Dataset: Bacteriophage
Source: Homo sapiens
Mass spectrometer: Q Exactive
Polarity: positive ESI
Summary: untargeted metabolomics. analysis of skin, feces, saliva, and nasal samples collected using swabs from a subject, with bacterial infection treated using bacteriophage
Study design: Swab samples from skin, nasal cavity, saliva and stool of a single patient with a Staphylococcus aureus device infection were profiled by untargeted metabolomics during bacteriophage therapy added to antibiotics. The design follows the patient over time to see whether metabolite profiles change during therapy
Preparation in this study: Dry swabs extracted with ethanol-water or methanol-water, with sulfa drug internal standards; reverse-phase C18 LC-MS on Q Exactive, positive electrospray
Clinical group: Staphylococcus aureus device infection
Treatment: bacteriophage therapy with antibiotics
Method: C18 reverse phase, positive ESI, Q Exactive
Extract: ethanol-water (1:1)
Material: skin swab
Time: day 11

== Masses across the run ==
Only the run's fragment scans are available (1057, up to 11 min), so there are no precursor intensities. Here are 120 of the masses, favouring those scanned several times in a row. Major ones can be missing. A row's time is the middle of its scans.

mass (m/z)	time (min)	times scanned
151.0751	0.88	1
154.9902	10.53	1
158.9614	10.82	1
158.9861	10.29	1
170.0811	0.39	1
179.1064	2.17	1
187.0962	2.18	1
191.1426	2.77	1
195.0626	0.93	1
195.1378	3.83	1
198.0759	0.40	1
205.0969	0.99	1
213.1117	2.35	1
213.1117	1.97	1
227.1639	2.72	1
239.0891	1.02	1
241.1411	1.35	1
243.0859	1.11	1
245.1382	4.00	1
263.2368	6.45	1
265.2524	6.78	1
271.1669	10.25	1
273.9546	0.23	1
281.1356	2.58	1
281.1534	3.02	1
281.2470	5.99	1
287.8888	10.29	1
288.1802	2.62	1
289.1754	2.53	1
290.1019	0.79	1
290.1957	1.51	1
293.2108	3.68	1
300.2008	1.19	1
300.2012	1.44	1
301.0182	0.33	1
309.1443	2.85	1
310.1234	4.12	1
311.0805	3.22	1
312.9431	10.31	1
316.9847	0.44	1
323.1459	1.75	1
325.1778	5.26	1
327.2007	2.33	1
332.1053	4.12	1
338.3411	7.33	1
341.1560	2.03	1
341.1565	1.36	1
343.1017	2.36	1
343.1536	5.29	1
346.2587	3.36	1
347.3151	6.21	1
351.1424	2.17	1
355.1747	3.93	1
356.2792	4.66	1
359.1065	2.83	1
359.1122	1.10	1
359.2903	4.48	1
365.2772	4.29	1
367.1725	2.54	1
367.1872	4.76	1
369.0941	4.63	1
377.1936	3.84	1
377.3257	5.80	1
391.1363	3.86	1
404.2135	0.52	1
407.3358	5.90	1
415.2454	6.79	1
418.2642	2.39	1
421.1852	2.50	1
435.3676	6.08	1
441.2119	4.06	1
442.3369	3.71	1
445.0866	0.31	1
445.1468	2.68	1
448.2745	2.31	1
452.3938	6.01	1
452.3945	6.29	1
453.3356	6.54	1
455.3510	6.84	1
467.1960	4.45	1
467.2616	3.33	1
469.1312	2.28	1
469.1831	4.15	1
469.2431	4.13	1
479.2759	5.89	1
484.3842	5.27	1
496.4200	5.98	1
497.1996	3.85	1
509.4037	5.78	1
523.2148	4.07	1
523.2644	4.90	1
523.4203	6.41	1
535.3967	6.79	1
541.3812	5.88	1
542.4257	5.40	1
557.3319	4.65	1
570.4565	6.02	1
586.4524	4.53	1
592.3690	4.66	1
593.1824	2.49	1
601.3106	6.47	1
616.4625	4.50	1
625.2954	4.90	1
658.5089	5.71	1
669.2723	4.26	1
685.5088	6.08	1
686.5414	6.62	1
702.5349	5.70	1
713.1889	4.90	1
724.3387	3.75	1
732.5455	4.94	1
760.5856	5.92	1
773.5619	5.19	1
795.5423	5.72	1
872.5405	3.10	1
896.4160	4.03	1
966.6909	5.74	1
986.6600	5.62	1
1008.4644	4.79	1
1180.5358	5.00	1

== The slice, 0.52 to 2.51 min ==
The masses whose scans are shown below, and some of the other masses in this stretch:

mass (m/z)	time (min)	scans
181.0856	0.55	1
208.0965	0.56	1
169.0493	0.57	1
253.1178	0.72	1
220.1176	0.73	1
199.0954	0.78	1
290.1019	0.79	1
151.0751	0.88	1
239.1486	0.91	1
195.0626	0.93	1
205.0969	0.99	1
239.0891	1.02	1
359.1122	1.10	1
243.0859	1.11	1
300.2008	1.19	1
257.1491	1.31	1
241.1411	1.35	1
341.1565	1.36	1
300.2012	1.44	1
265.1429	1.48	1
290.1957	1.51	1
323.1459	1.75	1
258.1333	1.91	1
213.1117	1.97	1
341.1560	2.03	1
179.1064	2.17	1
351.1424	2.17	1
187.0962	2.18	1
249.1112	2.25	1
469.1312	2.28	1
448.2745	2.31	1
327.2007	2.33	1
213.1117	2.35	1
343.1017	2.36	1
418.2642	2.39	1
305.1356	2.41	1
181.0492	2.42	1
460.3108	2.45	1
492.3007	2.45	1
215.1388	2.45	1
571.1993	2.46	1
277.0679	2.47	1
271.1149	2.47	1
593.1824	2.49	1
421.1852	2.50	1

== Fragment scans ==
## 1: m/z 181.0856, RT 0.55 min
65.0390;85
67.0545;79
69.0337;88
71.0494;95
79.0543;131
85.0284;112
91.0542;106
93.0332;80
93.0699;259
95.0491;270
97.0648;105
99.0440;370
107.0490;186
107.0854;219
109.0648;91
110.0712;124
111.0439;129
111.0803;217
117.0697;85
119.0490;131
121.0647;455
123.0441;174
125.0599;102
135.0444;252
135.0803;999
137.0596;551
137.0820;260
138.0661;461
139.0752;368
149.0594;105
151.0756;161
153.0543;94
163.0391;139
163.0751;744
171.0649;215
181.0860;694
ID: Ion formula C10H13O3+; adduct and structure open.

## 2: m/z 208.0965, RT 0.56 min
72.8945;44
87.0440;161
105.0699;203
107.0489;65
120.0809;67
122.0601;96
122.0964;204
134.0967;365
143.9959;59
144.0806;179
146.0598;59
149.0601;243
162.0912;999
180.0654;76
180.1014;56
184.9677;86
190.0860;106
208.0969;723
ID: Ion formula C11H14NO3+; adduct and structure open. Likely class: Carboxylic acids and derivatives.

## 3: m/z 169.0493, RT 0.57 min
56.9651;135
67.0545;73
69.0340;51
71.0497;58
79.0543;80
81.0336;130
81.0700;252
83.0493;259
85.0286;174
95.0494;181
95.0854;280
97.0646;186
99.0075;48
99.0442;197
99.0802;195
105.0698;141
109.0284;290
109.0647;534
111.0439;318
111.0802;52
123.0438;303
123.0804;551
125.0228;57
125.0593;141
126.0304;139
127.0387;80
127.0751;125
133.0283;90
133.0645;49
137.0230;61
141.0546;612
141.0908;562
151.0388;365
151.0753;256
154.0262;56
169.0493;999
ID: Likely formula C8H8O4 ([M+H]+, ion C8H9O4+).

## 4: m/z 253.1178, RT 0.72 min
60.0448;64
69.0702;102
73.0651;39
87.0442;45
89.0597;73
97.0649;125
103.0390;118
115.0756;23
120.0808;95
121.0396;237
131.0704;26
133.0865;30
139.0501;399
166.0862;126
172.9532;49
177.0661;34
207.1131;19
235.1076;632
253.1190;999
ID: Likely formula C12H16N2O4 ([M+H]+, ion C12H17N2O4+).

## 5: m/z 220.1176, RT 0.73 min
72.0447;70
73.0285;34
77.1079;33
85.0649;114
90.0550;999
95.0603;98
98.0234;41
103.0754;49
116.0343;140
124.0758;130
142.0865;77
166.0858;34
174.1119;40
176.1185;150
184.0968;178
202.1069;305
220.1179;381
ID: [M+H]+, C9H17NO5, O=C(O)CCNC(=O)C(O)C(C)(C)CO, pantothenic acid [level 2]. Class: Organic oxygen compounds / Organooxygen compounds.

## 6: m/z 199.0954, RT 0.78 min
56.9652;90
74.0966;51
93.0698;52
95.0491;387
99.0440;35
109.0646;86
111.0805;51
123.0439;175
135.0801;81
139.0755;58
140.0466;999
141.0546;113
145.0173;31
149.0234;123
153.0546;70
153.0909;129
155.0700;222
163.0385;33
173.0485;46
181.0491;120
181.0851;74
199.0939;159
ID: Formula C10H14O4 ([M+H]+), rings plus double bonds: 4. No structure assigned.

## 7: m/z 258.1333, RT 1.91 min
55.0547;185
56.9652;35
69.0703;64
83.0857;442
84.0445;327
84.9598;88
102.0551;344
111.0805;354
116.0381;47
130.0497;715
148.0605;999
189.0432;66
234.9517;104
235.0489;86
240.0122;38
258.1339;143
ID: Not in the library, but it fragments like FA 13:1 amide of glutamic acid offset by -84.0939 = -C6H12. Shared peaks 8, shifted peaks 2. Formula C12H19NO5, [M+H]+. The formula is firmer than the structure.

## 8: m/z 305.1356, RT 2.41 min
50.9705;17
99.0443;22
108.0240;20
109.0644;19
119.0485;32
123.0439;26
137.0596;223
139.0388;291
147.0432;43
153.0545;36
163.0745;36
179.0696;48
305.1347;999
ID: Likely formula C15H22O5 ([M+Na]+, ion C15H22NaO5+).

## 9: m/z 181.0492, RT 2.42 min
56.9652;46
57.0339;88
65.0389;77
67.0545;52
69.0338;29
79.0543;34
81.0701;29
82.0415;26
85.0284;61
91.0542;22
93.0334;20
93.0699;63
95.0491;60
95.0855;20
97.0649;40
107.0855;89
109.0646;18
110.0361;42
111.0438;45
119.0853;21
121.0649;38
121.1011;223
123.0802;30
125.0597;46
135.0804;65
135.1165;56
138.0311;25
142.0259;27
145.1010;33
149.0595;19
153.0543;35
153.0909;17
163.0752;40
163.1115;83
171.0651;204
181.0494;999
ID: Mass differences fit CO to 153.0543, C3H2O3 to 95.0491. Ion formula C9H9O4+; adduct and structure open. May be an in-source fragment.

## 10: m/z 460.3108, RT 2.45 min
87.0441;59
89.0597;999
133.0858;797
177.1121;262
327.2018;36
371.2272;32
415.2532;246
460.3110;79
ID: Mass differences fit C2H7N to 415.2532. Tentatively PEG-10EO, CCOCCOCCOCCOCCOCCOCCOCCOCCOCCO (C20H42O10, [M+NH4]+). Likely class: Organooxygen compounds.
Ranked candidates for C20H42O10 [M+NH4]+: PEG-10EO, CCOCCOCCOCCOCCOCCOCCOCCOCCOCCO: 0.55 | other: 0.45

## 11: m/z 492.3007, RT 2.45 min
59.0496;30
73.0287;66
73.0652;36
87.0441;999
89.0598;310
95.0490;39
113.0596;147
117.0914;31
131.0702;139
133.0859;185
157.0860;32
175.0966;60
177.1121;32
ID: Tentatively OCCOCCOCCOCCOCCOOCCOCCOCCOCCOCCO or a related isomer (C20H42O12, [M+NH4]+). Likely class: Organooxygen compounds.
Ranked candidates for C20H42O12 [M+NH4]+: OCCOCCOCCOCCOCCOOCCOCCOCCOCCOCCO: 0.20 | other: 0.80

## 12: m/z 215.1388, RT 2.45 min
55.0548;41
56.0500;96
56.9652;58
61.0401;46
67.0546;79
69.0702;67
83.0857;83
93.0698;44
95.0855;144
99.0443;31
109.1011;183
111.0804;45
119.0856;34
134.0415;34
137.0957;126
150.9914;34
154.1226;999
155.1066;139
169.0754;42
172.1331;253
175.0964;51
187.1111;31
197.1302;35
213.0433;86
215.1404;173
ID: Mass differences fit HNCO to 172.1331. Likely Dethiobiotin, CC1NC(=O)NC1CCCCCC(=O)O (C10H18N2O3, [M+H]+).
Ranked candidates for C10H18N2O3 [M+H]+: Dethiobiotin, CC1NC(=O)NC1CCCCCC(=O)O: 0.75 | other: 0.25

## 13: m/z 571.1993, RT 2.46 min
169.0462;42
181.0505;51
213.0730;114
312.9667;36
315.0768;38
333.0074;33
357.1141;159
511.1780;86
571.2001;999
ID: Mass differences fit C2H4O2 to 511.1780. Likely formula C24H36O14 ([M+Na]+, ion C24H36NaO14+).

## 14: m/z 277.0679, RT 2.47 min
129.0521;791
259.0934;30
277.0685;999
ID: Tentatively 2-[2-(2-hydroxyethoxy)ethoxycarbonyl]benzoic acid, O=C(O)c1ccccc1C(=O)OCCOCCO (C12H14O6, [M+Na]+). Likely class: Benzene and substituted derivatives.
Ranked candidates for C12H14O6 [M+Na]+: 2-[2-(2-hydroxyethoxy)ethoxycarbonyl]benzoic acid, O=C(O)c1ccccc1C(=O)OCCOCCO: 0.56 | other: 0.44

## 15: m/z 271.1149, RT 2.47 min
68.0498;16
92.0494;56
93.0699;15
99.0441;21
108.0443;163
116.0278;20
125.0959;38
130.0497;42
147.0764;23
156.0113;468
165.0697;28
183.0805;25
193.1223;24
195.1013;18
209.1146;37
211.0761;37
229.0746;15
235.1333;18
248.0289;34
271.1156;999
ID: Tentative composition C11H20NaO6+. This spectrum alone may not be enough to confirm it.

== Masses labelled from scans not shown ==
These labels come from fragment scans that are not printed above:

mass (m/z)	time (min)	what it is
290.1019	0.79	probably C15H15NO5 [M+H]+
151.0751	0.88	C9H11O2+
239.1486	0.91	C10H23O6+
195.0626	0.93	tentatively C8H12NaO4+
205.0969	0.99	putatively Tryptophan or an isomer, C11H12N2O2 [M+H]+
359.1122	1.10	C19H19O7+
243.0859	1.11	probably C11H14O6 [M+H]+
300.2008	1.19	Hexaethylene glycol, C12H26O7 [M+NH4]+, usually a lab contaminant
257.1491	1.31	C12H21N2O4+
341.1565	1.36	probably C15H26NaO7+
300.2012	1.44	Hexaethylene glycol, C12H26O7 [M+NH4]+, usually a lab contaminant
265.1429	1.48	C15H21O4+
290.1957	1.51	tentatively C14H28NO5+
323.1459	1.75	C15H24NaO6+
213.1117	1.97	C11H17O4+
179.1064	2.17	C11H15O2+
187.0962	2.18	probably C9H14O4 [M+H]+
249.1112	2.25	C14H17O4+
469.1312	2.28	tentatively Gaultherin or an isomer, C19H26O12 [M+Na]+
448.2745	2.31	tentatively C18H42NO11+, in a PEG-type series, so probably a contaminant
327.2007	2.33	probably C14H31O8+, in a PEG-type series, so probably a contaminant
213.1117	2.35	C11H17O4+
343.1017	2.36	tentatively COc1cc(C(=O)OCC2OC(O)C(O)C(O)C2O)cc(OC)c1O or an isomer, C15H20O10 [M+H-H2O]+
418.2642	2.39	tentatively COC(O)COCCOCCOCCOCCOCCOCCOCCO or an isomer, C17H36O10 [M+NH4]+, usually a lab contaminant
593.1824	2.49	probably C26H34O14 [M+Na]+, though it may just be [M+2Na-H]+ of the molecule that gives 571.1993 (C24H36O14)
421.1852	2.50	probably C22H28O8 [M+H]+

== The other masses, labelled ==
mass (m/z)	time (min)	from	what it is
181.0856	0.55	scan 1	C10H13O3+
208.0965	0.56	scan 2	C11H14NO3+
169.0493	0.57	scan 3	probably C8H8O4 [M+H]+
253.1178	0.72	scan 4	probably C12H16N2O4 [M+H]+
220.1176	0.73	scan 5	putatively pantothenic acid, C9H17NO5 [M+H]+
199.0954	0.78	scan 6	probably C10H14O4 [M+H]+
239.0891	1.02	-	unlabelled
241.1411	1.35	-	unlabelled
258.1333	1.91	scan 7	probably C12H19NO5 [M+H]+
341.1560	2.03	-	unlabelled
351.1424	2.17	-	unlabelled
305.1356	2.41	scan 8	probably C15H22O5 [M+Na]+
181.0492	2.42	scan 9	probably C9H9O4+
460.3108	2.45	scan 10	tentatively PEG-10EO, C20H42O10 [M+NH4]+, usually a lab contaminant
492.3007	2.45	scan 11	tentatively OCCOCCOCCOCCOCCOOCCOCCOCCOCCOCCO or an isomer, C20H42O12 [M+NH4]+, usually a lab contaminant
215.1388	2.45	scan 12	likely Dethiobiotin, C10H18N2O3 [M+H]+
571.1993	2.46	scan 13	probably C24H36O14 [M+Na]+
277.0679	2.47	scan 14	tentatively 2-[2-(2-hydroxyethoxy)ethoxycarbonyl]benzoic acid, C12H14O6 [M+Na]+, usually a lab contaminant
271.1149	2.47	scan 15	tentatively C11H20NaO6+